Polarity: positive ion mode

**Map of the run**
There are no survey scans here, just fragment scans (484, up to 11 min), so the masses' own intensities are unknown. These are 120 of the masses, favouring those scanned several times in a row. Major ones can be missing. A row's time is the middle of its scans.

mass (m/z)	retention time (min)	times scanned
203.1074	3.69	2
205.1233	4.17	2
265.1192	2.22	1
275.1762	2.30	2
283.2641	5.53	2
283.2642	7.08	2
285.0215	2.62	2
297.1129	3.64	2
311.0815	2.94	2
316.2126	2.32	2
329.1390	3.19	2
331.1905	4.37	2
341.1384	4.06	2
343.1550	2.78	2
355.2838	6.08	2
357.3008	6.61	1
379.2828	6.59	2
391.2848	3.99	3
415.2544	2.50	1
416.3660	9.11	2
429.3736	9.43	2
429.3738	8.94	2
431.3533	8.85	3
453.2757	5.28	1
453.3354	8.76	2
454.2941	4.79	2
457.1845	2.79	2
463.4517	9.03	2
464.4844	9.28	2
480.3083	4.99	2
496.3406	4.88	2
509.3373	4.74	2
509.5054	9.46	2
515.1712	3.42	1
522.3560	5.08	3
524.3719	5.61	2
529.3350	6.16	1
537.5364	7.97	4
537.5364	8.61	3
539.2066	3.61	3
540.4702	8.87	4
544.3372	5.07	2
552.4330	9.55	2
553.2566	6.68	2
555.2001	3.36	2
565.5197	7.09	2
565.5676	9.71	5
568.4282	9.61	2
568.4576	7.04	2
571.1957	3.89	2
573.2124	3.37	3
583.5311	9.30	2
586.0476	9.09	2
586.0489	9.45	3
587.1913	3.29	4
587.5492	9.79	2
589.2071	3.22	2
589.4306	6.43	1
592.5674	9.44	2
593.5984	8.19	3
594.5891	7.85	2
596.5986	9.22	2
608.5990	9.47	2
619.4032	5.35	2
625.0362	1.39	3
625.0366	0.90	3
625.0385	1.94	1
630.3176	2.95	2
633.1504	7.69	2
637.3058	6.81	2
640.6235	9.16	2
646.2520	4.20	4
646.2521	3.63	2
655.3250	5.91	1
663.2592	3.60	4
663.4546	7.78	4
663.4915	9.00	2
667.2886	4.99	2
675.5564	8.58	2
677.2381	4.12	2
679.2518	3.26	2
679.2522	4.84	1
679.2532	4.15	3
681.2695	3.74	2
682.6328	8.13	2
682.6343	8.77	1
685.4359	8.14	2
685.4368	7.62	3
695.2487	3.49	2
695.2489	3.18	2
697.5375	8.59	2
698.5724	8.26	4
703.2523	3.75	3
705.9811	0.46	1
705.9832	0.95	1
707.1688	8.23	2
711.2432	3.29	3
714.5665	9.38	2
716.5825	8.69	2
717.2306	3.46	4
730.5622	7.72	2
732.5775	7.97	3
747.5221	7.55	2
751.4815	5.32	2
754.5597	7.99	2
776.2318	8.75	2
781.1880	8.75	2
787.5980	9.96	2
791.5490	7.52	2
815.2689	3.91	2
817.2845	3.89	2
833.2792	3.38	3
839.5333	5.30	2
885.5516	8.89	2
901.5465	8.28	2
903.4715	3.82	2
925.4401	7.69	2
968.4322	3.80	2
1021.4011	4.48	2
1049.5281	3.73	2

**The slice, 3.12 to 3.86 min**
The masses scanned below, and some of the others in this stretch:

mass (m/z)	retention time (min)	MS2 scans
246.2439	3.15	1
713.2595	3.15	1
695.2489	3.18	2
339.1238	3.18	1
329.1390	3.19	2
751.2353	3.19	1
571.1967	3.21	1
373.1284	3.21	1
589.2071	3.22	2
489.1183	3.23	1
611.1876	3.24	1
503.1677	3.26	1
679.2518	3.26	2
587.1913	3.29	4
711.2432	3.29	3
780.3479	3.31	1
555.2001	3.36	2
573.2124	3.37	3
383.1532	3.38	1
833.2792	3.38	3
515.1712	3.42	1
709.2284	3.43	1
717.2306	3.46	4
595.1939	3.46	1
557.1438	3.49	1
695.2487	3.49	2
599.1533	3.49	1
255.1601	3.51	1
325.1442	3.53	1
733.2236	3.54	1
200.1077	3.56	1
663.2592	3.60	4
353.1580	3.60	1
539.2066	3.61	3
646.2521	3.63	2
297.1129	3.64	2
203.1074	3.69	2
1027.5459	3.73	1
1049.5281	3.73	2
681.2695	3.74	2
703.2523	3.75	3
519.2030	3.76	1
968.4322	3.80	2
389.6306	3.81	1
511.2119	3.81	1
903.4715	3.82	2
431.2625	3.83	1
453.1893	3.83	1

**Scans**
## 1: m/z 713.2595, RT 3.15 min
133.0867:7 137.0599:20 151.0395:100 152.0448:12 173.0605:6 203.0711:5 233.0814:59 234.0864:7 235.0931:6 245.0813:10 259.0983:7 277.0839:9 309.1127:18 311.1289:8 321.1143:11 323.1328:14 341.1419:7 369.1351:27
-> Ion formula probably C40H41O12+.
Peak assignments:
369.1351 = C21H21O6+
321.1143 = C20H17O4+
311.1289 = C19H19O4+
309.1127 = C19H17O4+
259.0983 = C15H15O4+
245.0813 = C14H13O4+
233.0814 = C13H13O4+
203.0711 = C12H11O3+
173.0605 = C11H9O2+
151.0395 = C8H7O3+
137.0599 = C8H9O2+
133.0867 = C6H13O3+

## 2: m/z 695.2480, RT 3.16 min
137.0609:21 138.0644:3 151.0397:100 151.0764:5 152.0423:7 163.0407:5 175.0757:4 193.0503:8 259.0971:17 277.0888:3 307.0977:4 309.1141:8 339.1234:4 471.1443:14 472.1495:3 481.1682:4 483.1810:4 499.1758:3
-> Small ions: 151.0764 C9H11O2+, 137.0609 C8H9O2+.

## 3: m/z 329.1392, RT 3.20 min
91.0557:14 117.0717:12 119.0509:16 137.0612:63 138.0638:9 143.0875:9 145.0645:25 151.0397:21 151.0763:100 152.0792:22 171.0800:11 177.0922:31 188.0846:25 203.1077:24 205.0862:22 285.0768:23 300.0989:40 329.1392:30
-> Ion formula C19H21O5+; adduct and structure open. This scan alone may not settle the call.
Peak assignments:
329.1392 = C19H21O5+ precursor
285.0768 = C16H13O5+ (loss of C3H8)
205.0862 = C12H13O3+ (loss of C7H8O2)
203.1077 = C13H15O2+ (loss of C6H6O3)
188.0846 = C12H12O2+•
177.0922 = C11H13O2+ (loss of C8H8O3)
151.0763 = C9H11O2+ (loss of C10H10O3)
151.0397 = C8H7O3+ (loss of C11H14O2)
137.0612 = C8H9O2+ (loss of C11H12O3)

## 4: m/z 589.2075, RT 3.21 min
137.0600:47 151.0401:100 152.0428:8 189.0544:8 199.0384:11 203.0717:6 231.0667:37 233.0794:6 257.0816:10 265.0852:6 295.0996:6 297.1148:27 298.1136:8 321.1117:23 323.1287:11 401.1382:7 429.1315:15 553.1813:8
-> Not annotated.

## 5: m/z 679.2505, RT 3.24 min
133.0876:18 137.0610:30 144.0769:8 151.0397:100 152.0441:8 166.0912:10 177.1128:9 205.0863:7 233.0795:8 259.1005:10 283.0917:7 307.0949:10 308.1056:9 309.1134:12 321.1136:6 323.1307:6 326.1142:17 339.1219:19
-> Small ions: 144.0769 C5H10N3O2+, 137.0610 C8H9O2+.

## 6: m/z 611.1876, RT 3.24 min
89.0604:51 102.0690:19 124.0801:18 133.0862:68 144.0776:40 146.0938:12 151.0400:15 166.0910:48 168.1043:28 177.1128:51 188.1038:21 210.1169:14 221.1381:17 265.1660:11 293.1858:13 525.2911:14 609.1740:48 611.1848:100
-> Small ions: 144.0776 C5H10N3O2+, 89.0604 C4H9O2+. Commonly read as 89.0604 (polyethylene glycol unit), though other structures fit.

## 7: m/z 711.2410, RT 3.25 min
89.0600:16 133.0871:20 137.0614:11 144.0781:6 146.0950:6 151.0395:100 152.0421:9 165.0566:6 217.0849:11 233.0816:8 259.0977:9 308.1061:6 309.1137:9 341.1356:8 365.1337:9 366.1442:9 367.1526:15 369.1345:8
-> Small ions: 133.0871 C6H13O3+, 89.0600 C4H9O2+. Commonly read as 133.0871 (polyethylene glycol unit), 89.0600 (polyethylene glycol unit), though other structures fit.

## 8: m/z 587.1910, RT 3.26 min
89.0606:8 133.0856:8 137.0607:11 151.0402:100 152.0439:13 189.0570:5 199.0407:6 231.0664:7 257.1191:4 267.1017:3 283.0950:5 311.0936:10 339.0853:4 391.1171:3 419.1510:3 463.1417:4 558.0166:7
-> Small ions: 137.0607 C8H9O2+, 89.0606 C4H9O2+.

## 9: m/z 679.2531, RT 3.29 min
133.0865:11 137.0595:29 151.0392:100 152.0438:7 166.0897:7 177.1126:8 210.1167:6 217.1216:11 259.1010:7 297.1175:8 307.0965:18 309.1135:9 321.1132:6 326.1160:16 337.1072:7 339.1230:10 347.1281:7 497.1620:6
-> Small ions: 133.0865 C6H13O3+. Candidate ion formulas, none certain: C27H43N4O14S+ 0.08.

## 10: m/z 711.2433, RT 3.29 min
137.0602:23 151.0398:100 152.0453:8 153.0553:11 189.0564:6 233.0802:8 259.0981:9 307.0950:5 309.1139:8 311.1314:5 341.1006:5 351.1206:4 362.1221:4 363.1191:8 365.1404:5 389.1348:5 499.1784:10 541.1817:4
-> Ion formula probably C40H39O12+.
Peak assignments:
499.1784 = C30H27O7+
389.1348 = C31H17+
365.1404 = C22H21O5+
363.1191 = C29H15+
309.1139 = C19H17O4+
259.0981 = C15H15O4+
189.0564 = C11H9O3+
153.0553 = C8H9O3+
151.0398 = C8H7O3+
137.0602 = C8H9O2+

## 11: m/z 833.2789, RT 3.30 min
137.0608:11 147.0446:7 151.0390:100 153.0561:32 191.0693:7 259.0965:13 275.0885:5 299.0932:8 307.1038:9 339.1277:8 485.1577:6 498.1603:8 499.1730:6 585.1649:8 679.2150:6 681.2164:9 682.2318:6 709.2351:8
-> Small ions: 153.0561 C8H9O3+, 137.0608 C8H9O2+.

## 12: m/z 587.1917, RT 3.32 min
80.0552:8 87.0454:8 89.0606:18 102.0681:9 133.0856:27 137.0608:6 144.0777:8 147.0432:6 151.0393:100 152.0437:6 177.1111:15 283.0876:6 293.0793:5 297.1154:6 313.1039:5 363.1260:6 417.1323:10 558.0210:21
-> Small ions: 137.0608 C8H9O2+, 89.0606 C4H9O2+. Commonly read as 89.0606 (polyethylene glycol unit), though other structures fit.

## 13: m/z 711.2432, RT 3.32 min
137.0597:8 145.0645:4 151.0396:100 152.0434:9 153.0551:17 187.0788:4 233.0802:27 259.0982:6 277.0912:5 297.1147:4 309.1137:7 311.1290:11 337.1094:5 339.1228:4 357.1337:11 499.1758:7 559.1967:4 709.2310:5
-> Ion formula probably C40H39O12+.
Peak assignments:
499.1758 = C30H27O7+
357.1337 = C20H21O6+
337.1094 = C20H17O5+
311.1290 = C19H19O4+
309.1137 = C19H17O4+
259.0982 = C15H15O4+
153.0551 = C8H9O3+
151.0396 = C8H7O3+
137.0597 = C8H9O2+

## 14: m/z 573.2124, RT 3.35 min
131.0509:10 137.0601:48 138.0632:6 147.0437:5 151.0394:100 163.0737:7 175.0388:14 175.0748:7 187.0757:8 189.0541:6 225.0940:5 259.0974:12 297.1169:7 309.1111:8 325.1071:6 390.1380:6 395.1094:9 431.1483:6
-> Ion formula probably C33H33O9+. This scan alone may not settle the call.
Peak assignments:
259.0974 = C15H15O4+
187.0757 = C12H11O2+
151.0394 = C8H7O3+
137.0601 = C8H9O2+

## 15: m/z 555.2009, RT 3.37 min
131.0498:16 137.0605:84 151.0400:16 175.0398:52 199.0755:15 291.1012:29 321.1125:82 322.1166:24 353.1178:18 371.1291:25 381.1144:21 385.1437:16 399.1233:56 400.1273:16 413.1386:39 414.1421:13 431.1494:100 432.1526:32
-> C33H31O8+; most likely C33H30O8 as [M+H]+. No structure assigned.
Peak assignments:
431.1494 = C26H23O6+ (loss of C7H8O2)
413.1386 = C26H21O5+ (loss of C7H10O3)
399.1233 = C25H19O5+ (loss of C8H12O3)
385.1437 = C25H21O4+ (loss of C8H10O4)
381.1144 = C25H17O4+ (loss of C8H14O4)
371.1291 = C24H19O4+ (loss of C9H12O4)
353.1178 = C24H17O3+
321.1125 = C20H17O4+
199.0755 = C13H11O2+
175.0398 = C10H7O3+
151.0400 = C8H7O3+
137.0605 = C8H9O2+
131.0498 = C9H7O+

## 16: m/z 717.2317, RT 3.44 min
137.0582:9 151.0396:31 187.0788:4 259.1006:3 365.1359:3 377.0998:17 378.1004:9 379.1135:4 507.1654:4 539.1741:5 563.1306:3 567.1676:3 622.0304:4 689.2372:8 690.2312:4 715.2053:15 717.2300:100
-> Ion formula C40H38NaO11+; adduct and structure open. Another ion of the same compound would help confirm this.
Peak assignments:
717.2300 = C40H38NaO11+ precursor
689.2372 = C39H38NaO10+ (loss of CO)
539.1741 = C32H27O8+ (loss of C8H11NaO3)
379.1135 = C29H15O+
377.0998 = C20H18NaO6+
365.1359 = C29H17+
151.0396 = C8H7O3+
137.0582 = C6H10NaO2+

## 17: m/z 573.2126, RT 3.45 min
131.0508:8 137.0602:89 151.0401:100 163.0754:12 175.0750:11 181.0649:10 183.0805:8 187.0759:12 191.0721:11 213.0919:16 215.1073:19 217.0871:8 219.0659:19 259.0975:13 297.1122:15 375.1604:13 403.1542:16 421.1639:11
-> Ion formula probably C33H33O9+.
Peak assignments:
403.1542 = C25H23O5+ (loss of C8H10O4)
375.1604 = C24H23O4+ (loss of C9H10O5)
297.1122 = C18H17O4+
259.0975 = C15H15O4+
219.0659 = C12H11O4+
217.0871 = C13H13O3+
215.1073 = C14H15O2+
213.0919 = C14H13O2+
191.0721 = C11H11O3+
187.0759 = C12H11O2+
183.0805 = C13H11O+
181.0649 = C13H9O+
163.0754 = C10H11O2+
151.0401 = C8H7O3+
137.0602 = C8H9O2+

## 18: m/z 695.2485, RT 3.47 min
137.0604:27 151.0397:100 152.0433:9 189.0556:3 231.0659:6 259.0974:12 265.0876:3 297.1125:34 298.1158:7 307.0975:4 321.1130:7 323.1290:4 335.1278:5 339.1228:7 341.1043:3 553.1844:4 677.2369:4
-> Ion formula C40H39O11+; adduct and structure open.
Peak assignments:
339.1228 = C20H19O5+
321.1130 = C20H17O4+
297.1125 = C18H17O4+
259.0974 = C15H15O4+
231.0659 = C13H11O4+
151.0397 = C8H7O3+
137.0604 = C8H9O2+

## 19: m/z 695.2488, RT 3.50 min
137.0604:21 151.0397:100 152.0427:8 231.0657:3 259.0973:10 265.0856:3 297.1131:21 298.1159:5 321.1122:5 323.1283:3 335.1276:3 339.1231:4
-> Ion formula C40H39O11+; adduct and structure open.
Peak assignments:
339.1231 = C20H19O5+
297.1131 = C18H17O4+
259.0973 = C15H15O4+
151.0397 = C8H7O3+
137.0604 = C8H9O2+

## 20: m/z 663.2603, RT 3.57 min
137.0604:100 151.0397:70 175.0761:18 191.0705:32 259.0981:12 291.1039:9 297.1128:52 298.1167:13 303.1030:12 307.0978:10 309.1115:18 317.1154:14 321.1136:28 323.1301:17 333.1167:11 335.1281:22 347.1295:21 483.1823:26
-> Ion formula probably C40H39O9+.
Peak assignments:
483.1823 = C30H27O6+ (loss of C10H12O3)
347.1295 = C22H19O4+
335.1281 = C21H19O4+
323.1301 = C20H19O4+
321.1136 = C20H17O4+
307.0978 = C19H15O4+
303.1030 = C20H15O3+
297.1128 = C18H17O4+
291.1039 = C19H15O3+
259.0981 = C15H15O4+
191.0705 = C11H11O3+
175.0761 = C11H11O2+
151.0397 = C8H7O3+
137.0604 = C8H9O2+

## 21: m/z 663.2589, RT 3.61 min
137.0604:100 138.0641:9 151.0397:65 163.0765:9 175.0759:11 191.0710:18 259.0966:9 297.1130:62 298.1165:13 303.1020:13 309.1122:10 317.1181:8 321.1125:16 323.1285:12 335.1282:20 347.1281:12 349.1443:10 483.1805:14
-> Ion formula probably C40H39O9+.
Peak assignments:
483.1805 = C30H27O6+ (loss of C10H12O3)
349.1443 = C22H21O4+
347.1281 = C22H19O4+
335.1282 = C21H19O4+
323.1285 = C20H19O4+
321.1125 = C20H17O4+
317.1181 = C21H17O3+
309.1122 = C19H17O4+
303.1020 = C20H15O3+
297.1130 = C18H17O4+
259.0966 = C15H15O4+
191.0710 = C11H11O3+
175.0759 = C11H11O2+
163.0765 = C10H11O2+
151.0397 = C8H7O3+
137.0604 = C8H9O2+

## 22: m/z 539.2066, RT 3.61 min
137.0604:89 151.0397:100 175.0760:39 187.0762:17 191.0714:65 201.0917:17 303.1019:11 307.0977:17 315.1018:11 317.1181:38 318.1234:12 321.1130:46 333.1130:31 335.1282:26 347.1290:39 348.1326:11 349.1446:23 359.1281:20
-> Candidate ion formulas, none certain: C25H35N2O9S+ 0.22.

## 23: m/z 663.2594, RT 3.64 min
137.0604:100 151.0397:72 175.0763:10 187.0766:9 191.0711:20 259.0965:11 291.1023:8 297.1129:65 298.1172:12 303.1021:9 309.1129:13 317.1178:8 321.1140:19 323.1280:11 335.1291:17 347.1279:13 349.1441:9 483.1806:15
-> Ion formula probably C40H39O9+.
Peak assignments:
483.1806 = C30H27O6+ (loss of C10H12O3)
349.1441 = C22H21O4+
335.1291 = C21H19O4+
323.1280 = C20H19O4+
321.1140 = C20H17O4+
317.1178 = C21H17O3+
309.1129 = C19H17O4+
303.1021 = C20H15O3+
297.1129 = C18H17O4+
291.1023 = C19H15O3+
191.0711 = C11H11O3+
187.0766 = C12H11O2+
175.0763 = C11H11O2+
151.0397 = C8H7O3+
137.0604 = C8H9O2+

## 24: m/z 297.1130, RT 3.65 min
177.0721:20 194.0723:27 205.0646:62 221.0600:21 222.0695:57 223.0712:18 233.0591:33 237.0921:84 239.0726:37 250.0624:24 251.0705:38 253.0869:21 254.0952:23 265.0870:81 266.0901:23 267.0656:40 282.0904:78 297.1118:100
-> Precursor loses CH4O to 265.0870, C2H6O to 251.0705, C2H4O2 to 237.0921. Candidate ion formulas, none certain: C18H17O4+ 0.94. If C18H17O4+: assigned ions: 267.0656 C16H11O4+, 265.0870 C17H13O3+, 253.0869 C16H13O3+, 251.0705 C16H11O3+, 237.0921 C16H13O2+, 221.0600 C15H9O2+.

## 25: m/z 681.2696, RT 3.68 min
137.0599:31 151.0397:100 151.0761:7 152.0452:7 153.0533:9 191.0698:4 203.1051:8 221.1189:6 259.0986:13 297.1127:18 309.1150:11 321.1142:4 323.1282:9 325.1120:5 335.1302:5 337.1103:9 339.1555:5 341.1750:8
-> Tentatively Ramonanin B, (rel)-, C=C1C(c2ccc(O)c(OC)c2)OC(c2ccc(O)c(OC)c2)C12CCC1=C(C2)C(c2ccc(O)c(OC)c2)OC1c1ccc(O)c(OC)c1 (C40H40O10, [M+H]+).
Possible structures for C40H40O10 [M+H]+ (probability):
Ramonanin B, (rel)-, C=C1C(c2ccc(O)c(OC)c2)OC(c2ccc(O)c(OC)c2)C12CCC1=C(C2)C(c2ccc(O)c(OC)c2)OC1c1ccc(O)c(OC)c1, p=0.64
other, p=0.36
Peak assignments:
341.1750 = C21H25O4+
335.1302 = C21H19O4+
323.1282 = C20H19O4+
321.1142 = C20H17O4+
309.1150 = C19H17O4+
297.1127 = C18H17O4+
259.0986 = C15H15O4+
221.1189 = C13H17O3+
151.0761 = C9H11O2+
151.0397 = C8H7O3+
137.0599 = C8H9O2+

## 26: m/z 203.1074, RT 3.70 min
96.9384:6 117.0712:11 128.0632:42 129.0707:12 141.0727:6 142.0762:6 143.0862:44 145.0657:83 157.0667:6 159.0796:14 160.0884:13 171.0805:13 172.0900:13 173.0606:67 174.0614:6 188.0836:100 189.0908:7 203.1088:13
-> Ion formula C13H15O2+; adduct and structure open. Class: Naphthalenes.
Peak assignments:
203.1088 = C13H15O2+ precursor
188.0836 = C12H12O2+•
173.0606 = C11H9O2+ (loss of C2H6)
172.0900 = C12H12O+•
171.0805 = C12H11O+ (loss of CH4O)
160.0884 = C11H12O+•
145.0657 = C10H9O+ (loss of C3H6O)
143.0862 = C11H11+ (loss of C2H4O2)
129.0707 = C10H9+ (loss of C3H6O2)
128.0632 = C10H8+•
117.0712 = C9H9+ (loss of C4H6O2)

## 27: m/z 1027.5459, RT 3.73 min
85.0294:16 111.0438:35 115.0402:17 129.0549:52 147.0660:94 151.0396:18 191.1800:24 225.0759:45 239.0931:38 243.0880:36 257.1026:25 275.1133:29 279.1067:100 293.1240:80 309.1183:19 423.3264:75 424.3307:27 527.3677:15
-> C52H83O20+; most likely C52H82O20 as [M+H]+. No structure assigned.
Possible structures for C52H82O20 [M+H]+ (probability):
C=C1CCC2(C(=O)OC3OC(CO)C(O)C(O)C3O)CCC3(C)C(=CCC4C5(C)CCC(OC6OCC(O)C(O)C6OC6OC(C)C(O)C(OC7OC(C)C(O)C(O)C7O)C6O)C(C)(C)C5CCC43C)C2C1 (in silico), p=0.17
C=C1CCC2(C(=O)O)CCC3(C)C(=CCC4C5(C)CCC(OC6OCC(O)C(O)C6OC6OC(C)C(O)C(OC7OC(CO)C(O)C(OC8OC(C)C(O)C(O)C8O)C7O)C6O)C(C)(C)C5CCC43C)C2C1, p=0.08
other, p=0.75
Peak assignments:
423.3264 = C29H43O2+
309.1183 = C12H21O9+
293.1240 = C12H21O8+
275.1133 = C12H19O7+
257.1026 = C12H17O6+
243.0880 = C11H15O6+
239.0931 = C12H15O5+
225.0759 = C11H13O5+
191.1800 = C14H23+
151.0396 = C8H7O3+
147.0660 = C6H11O4+
129.0549 = C6H9O3+
115.0402 = C5H7O3+
111.0438 = C6H7O2+
85.0294 = C4H5O2+

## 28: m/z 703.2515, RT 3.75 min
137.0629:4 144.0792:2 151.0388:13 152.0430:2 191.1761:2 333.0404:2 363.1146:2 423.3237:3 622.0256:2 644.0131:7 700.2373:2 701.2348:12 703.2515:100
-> Elutes with scan 25, and the two masses fit one molecule, C40H40O10, as [M+H]+ there and [M+Na]+ here. The ion is then C40H40NaO10+.

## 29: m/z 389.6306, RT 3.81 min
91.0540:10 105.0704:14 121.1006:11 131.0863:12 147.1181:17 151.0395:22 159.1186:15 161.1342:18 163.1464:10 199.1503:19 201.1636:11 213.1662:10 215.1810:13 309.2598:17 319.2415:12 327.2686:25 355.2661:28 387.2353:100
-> Small ions: 147.1181 C11H15+, 131.0863 C10H11+, 105.0704 C8H9+, 91.0540 C7H7+.

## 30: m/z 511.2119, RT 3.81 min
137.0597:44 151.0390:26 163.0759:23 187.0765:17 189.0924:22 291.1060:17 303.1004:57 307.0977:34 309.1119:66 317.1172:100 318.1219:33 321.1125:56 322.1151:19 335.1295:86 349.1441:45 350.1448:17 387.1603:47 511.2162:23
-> Reads as calcium adduct ion (CaC18H39N4O8S+).

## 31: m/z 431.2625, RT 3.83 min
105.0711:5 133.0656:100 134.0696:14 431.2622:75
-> No confident match or formula.

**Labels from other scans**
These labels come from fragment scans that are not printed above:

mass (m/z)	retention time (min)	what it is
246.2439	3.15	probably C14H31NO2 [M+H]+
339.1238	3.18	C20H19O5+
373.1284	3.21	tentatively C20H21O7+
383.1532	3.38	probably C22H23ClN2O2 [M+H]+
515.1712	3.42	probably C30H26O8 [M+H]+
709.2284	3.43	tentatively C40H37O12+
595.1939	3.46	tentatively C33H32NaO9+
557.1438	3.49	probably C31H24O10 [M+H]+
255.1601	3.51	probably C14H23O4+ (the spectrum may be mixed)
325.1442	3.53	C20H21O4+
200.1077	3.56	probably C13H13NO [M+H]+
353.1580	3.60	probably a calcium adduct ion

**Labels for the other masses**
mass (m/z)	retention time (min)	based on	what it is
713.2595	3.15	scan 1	tentatively C40H41O12+
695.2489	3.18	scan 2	no label
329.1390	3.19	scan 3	probably C19H21O5+
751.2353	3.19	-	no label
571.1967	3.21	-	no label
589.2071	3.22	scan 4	no label
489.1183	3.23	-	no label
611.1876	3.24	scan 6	no label
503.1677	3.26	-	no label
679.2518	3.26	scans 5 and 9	no label
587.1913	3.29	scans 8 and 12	no label
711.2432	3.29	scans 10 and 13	tentatively C40H39O12+
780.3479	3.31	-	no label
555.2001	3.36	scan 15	probably C33H30O8 [M+H]+
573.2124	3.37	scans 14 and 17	tentatively C33H33O9+
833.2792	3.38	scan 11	no label
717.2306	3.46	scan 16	probably C40H38NaO11+
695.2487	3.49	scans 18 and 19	C40H39O11+
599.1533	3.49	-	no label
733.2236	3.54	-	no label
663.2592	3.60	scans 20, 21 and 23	tentatively C40H39O9+
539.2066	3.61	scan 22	no label
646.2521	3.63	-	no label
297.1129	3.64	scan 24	no label
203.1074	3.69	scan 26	C13H15O2+
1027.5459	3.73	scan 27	probably C52H82O20 [M+H]+
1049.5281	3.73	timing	probably [M+Na]+ of the molecule that gives 1027.5459 (C52H82O20)
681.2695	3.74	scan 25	tentatively Ramonanin B, (rel)-, C40H40O10 [M+H]+
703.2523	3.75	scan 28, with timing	probably [M+Na]+ of the molecule that gives 681.2695 (tentatively Ramonanin B, (rel)-)
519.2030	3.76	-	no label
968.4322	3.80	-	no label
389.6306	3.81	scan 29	no label
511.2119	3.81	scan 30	probably a calcium adduct ion
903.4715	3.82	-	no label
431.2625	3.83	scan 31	no label
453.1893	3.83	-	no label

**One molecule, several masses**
- At 3.73 min, 2 masses probably come from one molecule, C52H82O20: 1027.5459 [M+H]+ and 1049.5281 [M+Na]+.
- At 3.74 min, 2 masses probably come from one molecule, tentatively Ramonanin B, (rel)- (C40H40O10): 681.2695 [M+H]+ and 703.2523 [M+Na]+.